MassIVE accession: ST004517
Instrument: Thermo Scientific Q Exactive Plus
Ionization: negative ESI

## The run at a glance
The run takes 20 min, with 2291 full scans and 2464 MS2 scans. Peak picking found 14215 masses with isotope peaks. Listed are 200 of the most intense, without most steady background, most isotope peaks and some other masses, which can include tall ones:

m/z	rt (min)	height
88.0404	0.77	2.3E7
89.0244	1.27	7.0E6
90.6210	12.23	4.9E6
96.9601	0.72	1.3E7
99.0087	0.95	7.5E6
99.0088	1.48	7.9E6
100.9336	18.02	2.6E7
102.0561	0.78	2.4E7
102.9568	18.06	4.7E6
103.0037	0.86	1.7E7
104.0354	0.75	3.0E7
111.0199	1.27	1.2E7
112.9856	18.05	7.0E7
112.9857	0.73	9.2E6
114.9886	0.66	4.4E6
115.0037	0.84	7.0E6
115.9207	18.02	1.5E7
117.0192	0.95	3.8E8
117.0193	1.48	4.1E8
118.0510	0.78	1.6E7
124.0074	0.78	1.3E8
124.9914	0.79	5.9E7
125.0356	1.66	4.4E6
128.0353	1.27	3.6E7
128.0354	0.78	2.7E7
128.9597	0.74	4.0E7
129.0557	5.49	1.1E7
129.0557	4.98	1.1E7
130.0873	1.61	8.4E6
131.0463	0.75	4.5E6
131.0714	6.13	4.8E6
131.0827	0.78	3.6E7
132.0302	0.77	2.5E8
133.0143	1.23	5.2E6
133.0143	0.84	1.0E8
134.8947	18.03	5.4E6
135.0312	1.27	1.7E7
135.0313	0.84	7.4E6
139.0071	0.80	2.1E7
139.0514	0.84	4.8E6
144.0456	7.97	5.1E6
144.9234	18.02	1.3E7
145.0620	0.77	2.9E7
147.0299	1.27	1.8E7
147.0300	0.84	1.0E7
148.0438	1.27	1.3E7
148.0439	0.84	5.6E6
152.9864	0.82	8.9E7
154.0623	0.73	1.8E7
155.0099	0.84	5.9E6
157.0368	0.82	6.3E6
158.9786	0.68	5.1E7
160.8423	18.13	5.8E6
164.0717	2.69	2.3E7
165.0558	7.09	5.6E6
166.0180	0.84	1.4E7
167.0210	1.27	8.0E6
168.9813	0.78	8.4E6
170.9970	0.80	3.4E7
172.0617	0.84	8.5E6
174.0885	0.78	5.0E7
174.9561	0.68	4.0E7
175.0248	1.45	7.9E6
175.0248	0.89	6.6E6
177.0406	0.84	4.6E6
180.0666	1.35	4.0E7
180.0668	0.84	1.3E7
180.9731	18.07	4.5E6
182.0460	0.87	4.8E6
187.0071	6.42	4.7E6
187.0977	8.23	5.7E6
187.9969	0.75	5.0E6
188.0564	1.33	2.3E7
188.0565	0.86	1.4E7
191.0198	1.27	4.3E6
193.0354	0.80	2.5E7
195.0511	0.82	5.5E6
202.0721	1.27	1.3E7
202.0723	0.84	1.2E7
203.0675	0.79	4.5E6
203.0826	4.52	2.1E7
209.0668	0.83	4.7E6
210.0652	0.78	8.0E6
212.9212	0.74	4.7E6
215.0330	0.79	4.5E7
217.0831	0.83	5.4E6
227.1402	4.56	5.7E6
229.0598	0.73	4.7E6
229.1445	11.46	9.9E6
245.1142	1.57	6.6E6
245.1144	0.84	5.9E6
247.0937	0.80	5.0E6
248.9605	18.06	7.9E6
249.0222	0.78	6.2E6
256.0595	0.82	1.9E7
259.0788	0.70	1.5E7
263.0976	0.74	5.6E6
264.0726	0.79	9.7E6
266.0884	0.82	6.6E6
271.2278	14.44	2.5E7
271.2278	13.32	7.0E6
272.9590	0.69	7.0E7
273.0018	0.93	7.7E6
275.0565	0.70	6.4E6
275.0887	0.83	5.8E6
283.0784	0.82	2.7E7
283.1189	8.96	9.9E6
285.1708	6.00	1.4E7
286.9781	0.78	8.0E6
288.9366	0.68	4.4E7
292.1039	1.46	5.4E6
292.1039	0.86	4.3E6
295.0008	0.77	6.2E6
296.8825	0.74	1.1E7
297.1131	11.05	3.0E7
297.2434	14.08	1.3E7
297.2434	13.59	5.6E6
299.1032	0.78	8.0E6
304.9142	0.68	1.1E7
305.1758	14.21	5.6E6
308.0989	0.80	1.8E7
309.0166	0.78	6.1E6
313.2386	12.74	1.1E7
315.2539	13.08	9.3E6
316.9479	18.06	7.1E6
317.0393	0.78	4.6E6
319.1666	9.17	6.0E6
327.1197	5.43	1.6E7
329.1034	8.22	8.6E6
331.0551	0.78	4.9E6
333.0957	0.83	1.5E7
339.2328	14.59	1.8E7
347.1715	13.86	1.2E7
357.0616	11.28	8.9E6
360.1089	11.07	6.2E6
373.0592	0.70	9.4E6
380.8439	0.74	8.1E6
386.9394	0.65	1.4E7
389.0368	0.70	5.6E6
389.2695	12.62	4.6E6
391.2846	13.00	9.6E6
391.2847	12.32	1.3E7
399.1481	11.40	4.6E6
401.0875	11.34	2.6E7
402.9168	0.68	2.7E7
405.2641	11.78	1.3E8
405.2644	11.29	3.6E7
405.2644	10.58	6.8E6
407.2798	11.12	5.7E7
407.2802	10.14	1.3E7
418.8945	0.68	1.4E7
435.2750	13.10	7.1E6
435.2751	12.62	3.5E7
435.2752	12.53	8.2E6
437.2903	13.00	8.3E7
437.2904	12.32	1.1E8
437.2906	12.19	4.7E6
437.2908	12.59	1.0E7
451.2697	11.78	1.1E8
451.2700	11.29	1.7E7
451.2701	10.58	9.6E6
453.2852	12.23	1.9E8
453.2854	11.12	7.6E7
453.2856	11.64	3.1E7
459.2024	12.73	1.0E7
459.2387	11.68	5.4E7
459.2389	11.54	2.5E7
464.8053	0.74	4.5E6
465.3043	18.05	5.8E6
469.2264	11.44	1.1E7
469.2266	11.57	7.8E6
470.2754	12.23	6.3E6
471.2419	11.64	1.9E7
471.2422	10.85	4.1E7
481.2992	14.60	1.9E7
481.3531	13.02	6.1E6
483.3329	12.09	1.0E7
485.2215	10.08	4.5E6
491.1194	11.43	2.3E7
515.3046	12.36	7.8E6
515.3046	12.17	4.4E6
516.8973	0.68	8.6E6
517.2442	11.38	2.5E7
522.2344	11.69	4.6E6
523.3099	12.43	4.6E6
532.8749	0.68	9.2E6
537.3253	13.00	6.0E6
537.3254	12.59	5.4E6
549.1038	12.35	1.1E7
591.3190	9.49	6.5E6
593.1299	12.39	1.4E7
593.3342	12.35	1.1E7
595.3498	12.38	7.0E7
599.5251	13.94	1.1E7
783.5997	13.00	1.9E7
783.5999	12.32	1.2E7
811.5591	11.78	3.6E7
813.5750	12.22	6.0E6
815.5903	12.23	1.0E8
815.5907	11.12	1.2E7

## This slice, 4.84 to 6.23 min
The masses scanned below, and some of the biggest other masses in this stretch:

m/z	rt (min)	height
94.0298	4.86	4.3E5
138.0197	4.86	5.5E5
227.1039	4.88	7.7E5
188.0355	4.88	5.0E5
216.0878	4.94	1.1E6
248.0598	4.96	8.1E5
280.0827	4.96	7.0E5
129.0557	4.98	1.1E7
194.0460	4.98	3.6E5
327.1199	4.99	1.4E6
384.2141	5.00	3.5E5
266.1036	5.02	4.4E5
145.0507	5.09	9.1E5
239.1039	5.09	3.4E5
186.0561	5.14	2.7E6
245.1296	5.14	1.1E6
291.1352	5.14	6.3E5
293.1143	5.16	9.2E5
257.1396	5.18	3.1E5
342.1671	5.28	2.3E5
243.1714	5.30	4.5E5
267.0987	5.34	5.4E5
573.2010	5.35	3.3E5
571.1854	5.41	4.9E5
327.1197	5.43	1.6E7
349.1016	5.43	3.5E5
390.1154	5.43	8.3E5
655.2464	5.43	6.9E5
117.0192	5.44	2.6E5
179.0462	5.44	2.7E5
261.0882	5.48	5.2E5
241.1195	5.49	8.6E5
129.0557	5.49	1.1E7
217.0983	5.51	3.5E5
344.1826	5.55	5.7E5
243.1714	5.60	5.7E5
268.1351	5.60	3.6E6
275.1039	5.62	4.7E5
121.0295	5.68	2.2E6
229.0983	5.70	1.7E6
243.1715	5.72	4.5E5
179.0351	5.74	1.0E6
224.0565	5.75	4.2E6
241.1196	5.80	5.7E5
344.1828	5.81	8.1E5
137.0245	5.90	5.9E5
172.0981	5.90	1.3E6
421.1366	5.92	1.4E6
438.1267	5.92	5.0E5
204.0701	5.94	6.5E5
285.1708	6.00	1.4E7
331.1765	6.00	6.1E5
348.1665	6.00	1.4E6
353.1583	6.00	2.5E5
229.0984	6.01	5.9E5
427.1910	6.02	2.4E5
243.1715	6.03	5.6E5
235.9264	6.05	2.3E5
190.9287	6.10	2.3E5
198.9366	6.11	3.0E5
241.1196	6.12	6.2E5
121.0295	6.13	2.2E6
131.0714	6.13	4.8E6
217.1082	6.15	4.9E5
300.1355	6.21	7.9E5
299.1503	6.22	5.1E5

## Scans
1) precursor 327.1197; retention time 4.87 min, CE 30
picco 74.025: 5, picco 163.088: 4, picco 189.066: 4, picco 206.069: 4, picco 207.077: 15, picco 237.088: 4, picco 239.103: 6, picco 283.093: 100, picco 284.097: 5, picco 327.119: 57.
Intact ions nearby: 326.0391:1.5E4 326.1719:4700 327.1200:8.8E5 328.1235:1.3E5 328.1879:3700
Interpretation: C14H19N2O7-; most likely C14H20N2O7 as [M-H]-. No structure assigned. Confidence 0.99. Class: Carboxylic acids and derivatives.
Structure candidates for C14H20N2O7 [M-H]-, most likely first:
  COC1=C(NC(C(=O)O)C(C)O)CC(CO)=CC1=NCC(=O)O (0.23)
  not listed (0.77)
Assigned peaks:
  74.025 C2H4NO2-
  163.088 C9H11N2O- (loss of C5H8O6)
  207.077 C10H11N2O3- (loss of C4H8O4)
  237.088 C11H13N2O4- (loss of C3H6O3)
  239.103 C11H15N2O4- (loss of C3H4O3)
  283.093 C12H15N2O6- (loss of C2H4O)
  327.119 precursor

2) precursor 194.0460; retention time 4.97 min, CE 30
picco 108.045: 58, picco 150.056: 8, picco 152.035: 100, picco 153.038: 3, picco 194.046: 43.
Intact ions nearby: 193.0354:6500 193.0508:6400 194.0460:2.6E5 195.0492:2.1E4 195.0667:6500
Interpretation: C9H8NO4-; most likely C9H9NO4 as [M-H]-. No structure assigned. Confidence 0.99. Class: Benzene and substituted derivatives.
Structure candidates for C9H9NO4 [M-H]-, most likely first:
  4-acetamido-3-hydroxybenzoic acid, CC(=O)Nc1ccc(C(=O)O)cc1O (0.10)
  3-Acetamido-4-hydroxybenzoic acid, CC(=O)Nc1cc(C(=O)O)ccc1O (0.04)
  not listed (0.86)
Assigned peaks:
  108.045 C6H6NO- (loss of C3H2O3)
  150.056 C8H8NO2- (loss of CO2)
  152.035 C7H6NO3- (loss of C2H2O)
  194.046 precursor

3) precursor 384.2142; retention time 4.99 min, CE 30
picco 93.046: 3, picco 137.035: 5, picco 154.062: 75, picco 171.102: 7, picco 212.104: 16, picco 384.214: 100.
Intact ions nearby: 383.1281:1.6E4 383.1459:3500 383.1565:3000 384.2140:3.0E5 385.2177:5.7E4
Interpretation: C18H30N3O6-; most likely C18H31N3O6 as [M-H]-. No structure assigned. Confidence 0.98.
Assigned peaks:
  137.035 C6H5N2O2-
  154.062 C6H8N3O2-
  171.102 C9H15O3-
  212.104 C9H14N3O3- (loss of C9H16O3)
  384.214 precursor

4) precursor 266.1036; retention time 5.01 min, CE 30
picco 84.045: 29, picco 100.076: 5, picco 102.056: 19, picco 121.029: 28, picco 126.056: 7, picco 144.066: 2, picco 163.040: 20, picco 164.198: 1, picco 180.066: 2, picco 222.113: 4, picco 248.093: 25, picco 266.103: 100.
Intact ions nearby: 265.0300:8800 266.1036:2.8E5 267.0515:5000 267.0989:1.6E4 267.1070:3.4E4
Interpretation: C13H16NO5-; most likely C13H17NO5 as [M-H]-. No structure assigned. Confidence 0.99. Class: Carboxylic acids and derivatives.
Structure candidates for C13H17NO5 [M-H]-, most likely first:
  O=C(O)CCCNC(=O)CCc1ccc(O)c(O)c1 (in silico) (0.19)
  not listed (0.81)
Assigned peaks:
  84.045 C4H6NO- (loss of C9H10O4)
  100.076 C5H10NO- (loss of C8H6O4)
  102.056 C4H8NO2- (loss of C9H8O3)
  121.029 C7H5O2- (loss of C6H11NO3)
  126.056 C6H8NO2- (loss of C7H8O3)
  144.066 C6H10NO3- (loss of C7H6O2)
  163.040 C9H7O3- (loss of C4H9NO2)
  180.066 C9H10NO3- (loss of C4H6O2)
  222.113 C12H16NO3- (loss of CO2)
  248.093 C13H14NO4- (loss of H2O)
  266.103 precursor

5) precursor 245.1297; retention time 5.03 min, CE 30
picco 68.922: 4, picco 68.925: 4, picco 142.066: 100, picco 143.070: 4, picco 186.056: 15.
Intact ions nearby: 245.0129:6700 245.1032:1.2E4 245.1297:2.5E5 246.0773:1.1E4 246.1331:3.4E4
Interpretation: Tentative composition C14H17N2O2-. Confidence 0.83.
Assigned peaks:
  142.066 C10H8N- (loss of C4H9NO2)
  186.056 C11H8NO2- (loss of C3H9N)

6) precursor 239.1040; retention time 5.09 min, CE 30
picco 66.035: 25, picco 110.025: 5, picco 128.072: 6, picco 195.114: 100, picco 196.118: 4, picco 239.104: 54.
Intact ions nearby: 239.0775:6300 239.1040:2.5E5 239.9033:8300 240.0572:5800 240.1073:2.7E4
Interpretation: C11H15N2O4-; most likely C11H16N2O4 as [M-H]-. No structure assigned. Confidence 0.99.
Structure candidates for C11H16N2O4 [M-H]-, most likely first:
  NC(CCCCn1cccc1C(=O)O)C(=O)O (in silico) (0.17)
  not listed (0.83)
Assigned peaks:
  66.035 C4H4N- (loss of C7H11NO4)
  110.025 C5H4NO2- (loss of C6H11NO2)
  128.072 C6H10NO2- (loss of C5H5NO2)
  195.114 C10H15N2O2- (loss of CO2)
  239.104 precursor

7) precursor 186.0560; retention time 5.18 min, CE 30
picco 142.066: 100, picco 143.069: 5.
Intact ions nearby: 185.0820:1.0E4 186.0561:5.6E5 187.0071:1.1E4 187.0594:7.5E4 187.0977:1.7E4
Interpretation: C11H8NO2-; most likely C11H9NO2 as [M-H]-. No structure assigned. Confidence 0.98. Class: Indoles and derivatives.
Structure candidates for C11H9NO2 [M-H]-, most likely first:
  Indoleacrylic acid, O=C(O)C=Cc1c[nH]c2ccccc12 (0.41)
  1-methyl-1,4-dihydrofuro[3,4-b]indol-3-one, CC1OC(=O)c2[nH]c3ccccc3c21 (0.04)
  not listed (0.55)
Assigned peaks:
  142.066 C10H8N- (loss of CO2)

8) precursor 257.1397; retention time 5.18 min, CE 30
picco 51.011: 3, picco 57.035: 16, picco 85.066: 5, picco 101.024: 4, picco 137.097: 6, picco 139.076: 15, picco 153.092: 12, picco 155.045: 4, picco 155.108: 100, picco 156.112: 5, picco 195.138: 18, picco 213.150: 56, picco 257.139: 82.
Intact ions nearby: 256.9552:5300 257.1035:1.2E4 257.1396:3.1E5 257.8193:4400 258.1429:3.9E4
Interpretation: C13H21O5-; most likely C13H22O5 as [M-H]-. No structure assigned. Confidence 0.98.
Assigned peaks:
  57.035 C3H5O-
  85.066 C5H9O- (loss of C8H12O4)
  101.024 C4H5O3- (loss of C9H16O2)
  137.097 C9H13O- (loss of C4H8O4)
  139.076 C8H11O2- (loss of C5H10O3)
  153.092 C9H13O2- (loss of C4H8O3)
  155.108 C9H15O2- (loss of C4H6O3)
  195.138 C12H19O2- (loss of CH2O3)
  213.150 C12H21O3- (loss of CO2)
  257.139 precursor

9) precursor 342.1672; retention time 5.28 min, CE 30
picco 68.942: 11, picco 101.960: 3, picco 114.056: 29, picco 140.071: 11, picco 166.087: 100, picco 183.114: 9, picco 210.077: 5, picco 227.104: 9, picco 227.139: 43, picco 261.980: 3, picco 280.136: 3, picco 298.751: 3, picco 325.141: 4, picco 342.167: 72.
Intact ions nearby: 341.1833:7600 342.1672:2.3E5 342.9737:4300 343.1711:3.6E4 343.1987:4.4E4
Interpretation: Tentative composition C15H24N3O6-. Confidence 0.79.
Structure candidates for C15H25N3O6 [M-H]-, most likely first:
  Asp-Leu-Pro, CC(C)CC(NC(=O)C(N)CC(=O)O)C(=O)N1CCCC1C(=O)O (0.24)
  Asp-Ile-Pro, CCC(C)C(NC(=O)C(N)CC(=O)O)C(=O)N1CCCC1C(=O)O (0.16)
  Leu-Asp-Pro, CC(C)CC(N)C(=O)NC(CC(=O)O)C(=O)N1CCCC1C(=O)O (0.03)
  Val-Glu-Pro, CC(C)C(N)C(=O)NC(CCC(=O)O)C(=O)N1CCCC1C(=O)O (0.03)
  not listed (0.54)
Assigned peaks:
  114.056 C5H8NO2-
  140.071 C7H10NO2-
  166.087 C9H12NO2- (loss of C6H12N2O4)
  183.114 C9H15N2O2- (loss of C6H9NO4)
  210.077 C10H12NO4- (loss of C5H12N2O2)
  227.104 C10H15N2O4- (loss of C5H9NO2)
  227.139 C11H19N2O3- (loss of C4H5NO3)
  325.141 C15H21N2O6- (loss of NH3)
  342.167 precursor

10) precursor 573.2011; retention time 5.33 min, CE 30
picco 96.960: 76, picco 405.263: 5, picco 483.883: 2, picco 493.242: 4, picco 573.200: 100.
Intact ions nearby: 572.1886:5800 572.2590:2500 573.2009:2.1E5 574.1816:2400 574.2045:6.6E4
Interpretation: Tentative formulas, best first: C26H37O12S- 0.14.

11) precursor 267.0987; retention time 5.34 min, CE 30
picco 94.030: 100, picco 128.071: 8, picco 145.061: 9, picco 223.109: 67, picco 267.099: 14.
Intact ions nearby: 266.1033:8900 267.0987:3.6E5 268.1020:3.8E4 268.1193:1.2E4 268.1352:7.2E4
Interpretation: C12H15N2O5-; most likely C12H16N2O5 as [M-H]-. No structure assigned. Confidence 0.97. Class: Carboxylic acids and derivatives.
Structure candidates for C12H16N2O5 [M-H]-, most likely first:
  NC(CCCCn1cc(C(=O)O)ccc1=O)C(=O)O (0.18)
  NC(CCCCn1c(C=O)ccc1C(=O)O)C(=O)O (in silico) (0.15)
  not listed (0.67)
Assigned peaks:
  94.030 C5H4NO- (loss of C7H11NO4)
  128.071 C6H10NO2- (loss of C6H5NO3)
  145.061 C5H9N2O3- (loss of C7H6O2)
  223.109 C11H15N2O3- (loss of CO2)
  267.099 precursor

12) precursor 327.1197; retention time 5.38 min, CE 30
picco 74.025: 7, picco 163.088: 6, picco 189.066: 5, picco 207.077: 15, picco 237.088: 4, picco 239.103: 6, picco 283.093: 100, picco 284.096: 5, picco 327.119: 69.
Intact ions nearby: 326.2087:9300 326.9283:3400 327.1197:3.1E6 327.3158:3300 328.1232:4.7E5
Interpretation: Ion formula C14H19N2O7-; adduct and structure open. Confidence 1.00. Class: Carboxylic acids and derivatives.
Assigned peaks:
  74.025 C2H4NO2-
  163.088 C9H11N2O- (loss of C5H8O6)
  189.066 C10H9N2O2- (loss of C4H10O5)
  207.077 C10H11N2O3- (loss of C4H8O4)
  239.103 C11H15N2O4- (loss of C3H4O3)
  283.093 C12H15N2O6- (loss of C2H4O)
  327.119 precursor

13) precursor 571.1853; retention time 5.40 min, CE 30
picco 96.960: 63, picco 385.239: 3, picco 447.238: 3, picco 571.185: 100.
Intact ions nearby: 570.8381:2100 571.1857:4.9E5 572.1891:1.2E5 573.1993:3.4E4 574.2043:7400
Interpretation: Tentative formulas, best first: C26H35O12S- 0.33.

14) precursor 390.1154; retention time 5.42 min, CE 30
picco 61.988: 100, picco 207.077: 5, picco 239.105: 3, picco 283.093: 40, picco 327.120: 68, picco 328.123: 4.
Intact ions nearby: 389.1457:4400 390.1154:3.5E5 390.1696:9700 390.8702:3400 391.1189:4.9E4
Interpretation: Comes out with scan 12, and together they fit one molecule, C14H20N2O7, as [M-H]- there and [M+NO3]- here. That would make the ion C14H20N3O10-.
Assigned peaks:
  207.077 C10H11N2O3- (loss of C4H9NO7)
  283.093 C12H15N2O6- (loss of C2H5NO4)

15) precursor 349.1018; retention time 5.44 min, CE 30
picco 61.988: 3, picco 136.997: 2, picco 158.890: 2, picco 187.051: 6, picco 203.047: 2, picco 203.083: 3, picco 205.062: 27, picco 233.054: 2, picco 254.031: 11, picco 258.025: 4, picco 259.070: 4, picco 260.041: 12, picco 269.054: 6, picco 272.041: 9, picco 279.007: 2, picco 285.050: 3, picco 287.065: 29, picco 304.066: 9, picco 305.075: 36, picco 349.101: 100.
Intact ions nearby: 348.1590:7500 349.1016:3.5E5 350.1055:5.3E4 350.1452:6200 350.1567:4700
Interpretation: Comes out with scan 12, and together they fit one molecule, C14H20N2O7, as [M-H]- there and [M+Na-2H]- here. That would make the ion C14H18N2NaO7-.
Assigned peaks:
  136.997 C3H2N2NaO3-
  187.051 C10H7N2O2-
  203.083 C11H11N2O2- (loss of C3H7NaO5)
  205.062 C10H9N2O3- (loss of C4H9NaO4)
  233.054 C9H10N2NaO4- (loss of C5H8O3)
  254.031 C10H8NO7- (loss of C4H10NNa)
  259.070 C11H12N2NaO4- (loss of C3H6O3)
  260.041 C10H9N2NaO5-•
  287.065 C12H12N2NaO5- (loss of C2H6O2)
  305.075 C12H14N2NaO6- (loss of C2H4O)
  349.101 precursor

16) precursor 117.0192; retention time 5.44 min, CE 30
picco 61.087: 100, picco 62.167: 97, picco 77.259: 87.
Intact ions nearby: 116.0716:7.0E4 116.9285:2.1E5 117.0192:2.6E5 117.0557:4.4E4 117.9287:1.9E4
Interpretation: Tentative composition C4H5O4-. Possibly formed in the source. Much of the strong signal is not assigned to this ion.

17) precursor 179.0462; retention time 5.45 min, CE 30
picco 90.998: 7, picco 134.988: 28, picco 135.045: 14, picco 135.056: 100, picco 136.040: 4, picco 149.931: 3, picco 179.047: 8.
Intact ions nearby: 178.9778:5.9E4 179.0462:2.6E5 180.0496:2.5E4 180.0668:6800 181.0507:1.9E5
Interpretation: C8H7N2O3-; most likely C8H8N2O3 as [M-H]-. No structure assigned. Confidence 0.97.
Assigned peaks:
  135.056 C7H7N2O- (loss of CO2)
  179.047 precursor

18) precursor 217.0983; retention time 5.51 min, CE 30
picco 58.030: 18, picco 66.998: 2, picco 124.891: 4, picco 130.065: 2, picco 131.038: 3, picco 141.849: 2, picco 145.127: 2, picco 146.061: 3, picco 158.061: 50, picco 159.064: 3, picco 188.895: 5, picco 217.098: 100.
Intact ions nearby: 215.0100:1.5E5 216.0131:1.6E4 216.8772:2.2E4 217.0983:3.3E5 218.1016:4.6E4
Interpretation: Level 2: N-Acetylserotonin | C12H14N2O2 | [M-H]- | CC(=O)NCCc1c[nH]c2ccc(O)cc12.
Assigned peaks:
  58.030 C2H4NO- (loss of C10H9NO)
  146.061 C9H8NO- (*Cc1c[nH]c2ccc(O)cc12)
  158.061 C10H8NO- (*CCc1c[nH]c2ccc(O)cc12)
  217.098 precursor

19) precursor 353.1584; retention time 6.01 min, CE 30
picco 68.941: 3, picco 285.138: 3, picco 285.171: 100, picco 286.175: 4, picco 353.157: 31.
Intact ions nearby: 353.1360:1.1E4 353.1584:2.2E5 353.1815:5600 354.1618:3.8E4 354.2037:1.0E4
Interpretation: Tentative composition C16H26NaO7-. This ion alone may not settle the call. Confidence 0.87.
Assigned peaks:
  285.171 C15H25O5- (loss of CHNaO2)
  353.157 precursor

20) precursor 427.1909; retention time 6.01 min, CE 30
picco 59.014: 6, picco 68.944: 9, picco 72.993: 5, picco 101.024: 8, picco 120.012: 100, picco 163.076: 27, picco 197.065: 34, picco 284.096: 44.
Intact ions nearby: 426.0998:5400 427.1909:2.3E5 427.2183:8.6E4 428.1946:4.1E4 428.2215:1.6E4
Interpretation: Tentative formulas, best first: C20H31N2O6S- 0.87. Top candidate: [M-H]- of C20H32N2O6S. Under C20H31N2O6S-: peaks explained: 284.096 C13H18NO4S-, 197.065 C10H13O2S-, 163.076 C10H11O2-, 120.012 C3H6NO2S-, 101.024 C4H5O3-, 72.993 C2HO3-, 59.014 C2H3O2-.

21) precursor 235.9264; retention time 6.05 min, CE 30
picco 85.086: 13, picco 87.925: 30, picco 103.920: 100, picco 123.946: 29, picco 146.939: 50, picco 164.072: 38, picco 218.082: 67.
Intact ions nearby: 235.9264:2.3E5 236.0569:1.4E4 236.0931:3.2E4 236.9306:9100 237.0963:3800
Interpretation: Likely inorganic or metal-containing ion. Confidence 0.80.

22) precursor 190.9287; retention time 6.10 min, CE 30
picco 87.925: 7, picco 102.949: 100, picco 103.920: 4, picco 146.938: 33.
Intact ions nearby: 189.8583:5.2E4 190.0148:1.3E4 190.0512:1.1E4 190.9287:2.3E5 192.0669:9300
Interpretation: Likely inorganic or metal-containing ion. Confidence 0.80.

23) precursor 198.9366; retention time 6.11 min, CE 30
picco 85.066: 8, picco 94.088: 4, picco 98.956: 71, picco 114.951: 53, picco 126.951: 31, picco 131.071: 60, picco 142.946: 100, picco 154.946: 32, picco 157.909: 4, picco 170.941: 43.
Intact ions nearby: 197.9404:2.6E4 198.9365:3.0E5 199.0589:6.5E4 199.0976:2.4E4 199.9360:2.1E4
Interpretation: Likely inorganic or metal-containing ion. Confidence 0.80.

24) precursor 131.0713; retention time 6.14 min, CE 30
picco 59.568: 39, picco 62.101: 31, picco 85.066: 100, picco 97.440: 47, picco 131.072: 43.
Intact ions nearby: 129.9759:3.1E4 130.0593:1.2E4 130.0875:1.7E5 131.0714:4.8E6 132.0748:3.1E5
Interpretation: Ion formula C6H11O3-; adduct and structure open. A better scan would help confirm this.

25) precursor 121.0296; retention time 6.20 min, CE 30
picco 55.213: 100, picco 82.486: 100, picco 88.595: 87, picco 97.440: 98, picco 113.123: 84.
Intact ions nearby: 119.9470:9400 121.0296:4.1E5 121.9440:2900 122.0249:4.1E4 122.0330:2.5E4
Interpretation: Tentative composition C7H5O2-. Possibly formed in the source. Much of the strong signal is not assigned to this ion.

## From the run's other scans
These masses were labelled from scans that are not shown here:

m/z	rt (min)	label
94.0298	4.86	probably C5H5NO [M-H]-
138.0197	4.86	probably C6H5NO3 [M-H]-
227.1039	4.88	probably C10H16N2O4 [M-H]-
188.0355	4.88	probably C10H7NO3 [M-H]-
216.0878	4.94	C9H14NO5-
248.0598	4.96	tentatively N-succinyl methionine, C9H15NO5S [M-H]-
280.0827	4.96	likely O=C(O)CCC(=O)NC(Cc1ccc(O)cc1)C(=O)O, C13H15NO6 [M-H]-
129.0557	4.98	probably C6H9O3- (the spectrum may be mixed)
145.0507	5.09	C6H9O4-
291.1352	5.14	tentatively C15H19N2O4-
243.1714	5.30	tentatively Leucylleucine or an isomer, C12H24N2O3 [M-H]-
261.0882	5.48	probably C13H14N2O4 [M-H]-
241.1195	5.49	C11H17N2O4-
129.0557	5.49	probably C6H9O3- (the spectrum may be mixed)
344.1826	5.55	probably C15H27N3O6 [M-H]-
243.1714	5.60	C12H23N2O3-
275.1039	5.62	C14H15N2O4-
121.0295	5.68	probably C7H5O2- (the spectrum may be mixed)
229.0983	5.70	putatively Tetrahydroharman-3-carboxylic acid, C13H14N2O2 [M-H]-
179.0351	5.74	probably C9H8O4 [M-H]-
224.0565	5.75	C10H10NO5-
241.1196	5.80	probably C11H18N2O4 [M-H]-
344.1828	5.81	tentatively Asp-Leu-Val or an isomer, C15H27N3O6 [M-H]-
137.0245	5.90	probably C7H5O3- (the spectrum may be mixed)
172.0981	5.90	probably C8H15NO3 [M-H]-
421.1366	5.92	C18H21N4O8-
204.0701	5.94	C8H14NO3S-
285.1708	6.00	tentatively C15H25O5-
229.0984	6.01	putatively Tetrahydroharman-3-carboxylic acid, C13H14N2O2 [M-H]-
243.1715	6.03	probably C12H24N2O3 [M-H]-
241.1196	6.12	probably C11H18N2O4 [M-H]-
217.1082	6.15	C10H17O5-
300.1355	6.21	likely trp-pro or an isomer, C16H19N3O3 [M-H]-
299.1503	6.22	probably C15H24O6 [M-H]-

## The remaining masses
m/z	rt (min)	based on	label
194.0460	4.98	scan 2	probably C9H9NO4 [M-H]-
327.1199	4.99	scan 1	probably C14H20N2O7 [M-H]-
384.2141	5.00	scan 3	probably C18H31N3O6 [M-H]-
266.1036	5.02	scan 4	probably C13H17NO5 [M-H]-
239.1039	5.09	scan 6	probably C11H16N2O4 [M-H]-
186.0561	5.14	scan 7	probably C11H9NO2 [M-H]-
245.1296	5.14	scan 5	tentatively C14H17N2O2-
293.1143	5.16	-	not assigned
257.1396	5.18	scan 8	probably C13H22O5 [M-H]-
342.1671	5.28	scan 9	tentatively C15H24N3O6-
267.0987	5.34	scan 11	probably C12H16N2O5 [M-H]-
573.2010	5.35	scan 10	not assigned
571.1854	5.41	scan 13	not assigned
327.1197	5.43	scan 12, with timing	probably [M-H]- of the molecule that gives 349.1016 (C14H20N2O7)
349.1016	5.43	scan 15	probably C14H20N2O7 [M+Na-2H]-
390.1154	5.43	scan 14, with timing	probably [M+NO3]- of the molecule that gives 349.1016 (C14H20N2O7)
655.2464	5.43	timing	probably [2M-H]- of the molecule that gives 349.1016 (C14H20N2O7)
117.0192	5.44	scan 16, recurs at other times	tentatively C4H5O4- (the spectrum may be mixed) (perhaps background, or a peak's tail)
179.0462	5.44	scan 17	probably C8H8N2O3 [M-H]-
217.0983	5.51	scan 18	putatively N-Acetylserotonin, C12H14N2O2 [M-H]-
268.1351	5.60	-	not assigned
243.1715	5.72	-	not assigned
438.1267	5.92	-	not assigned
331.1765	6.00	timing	probably [M+HCOO]- of the molecule that gives 285.1708 (tentatively C15H26O5)
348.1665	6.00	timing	probably [M+NO3]- of the molecule that gives 285.1708 (tentatively C15H26O5)
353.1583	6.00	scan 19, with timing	probably [M-H+HCOONa]- of the molecule that gives 285.1708 (tentatively C15H26O5)
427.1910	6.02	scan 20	not assigned
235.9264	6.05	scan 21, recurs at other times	probably an inorganic or metal-containing ion (perhaps background, or a peak's tail)
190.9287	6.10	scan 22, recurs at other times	probably an inorganic or metal-containing ion (perhaps background, or a peak's tail)
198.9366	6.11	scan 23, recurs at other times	probably an inorganic or metal-containing ion (perhaps background, or a peak's tail)
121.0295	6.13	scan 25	tentatively C7H5O2- (the spectrum may be mixed)
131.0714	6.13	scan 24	probably C6H11O3-

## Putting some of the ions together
- At 5.43 min, 4 masses probably come from one molecule, C14H20N2O7: 349.1016 [M+Na-2H]-, 327.1197 [M-H]-, 390.1154 [M+NO3]- and 655.2464 [2M-H]-.
- At 6.00 min, 4 masses probably come from one molecule, C15H26O5: 285.1708 [M-H]-, 331.1765 [M+HCOO]-, 348.1665 [M+NO3]- and 353.1583 [M-H+HCOONa]-.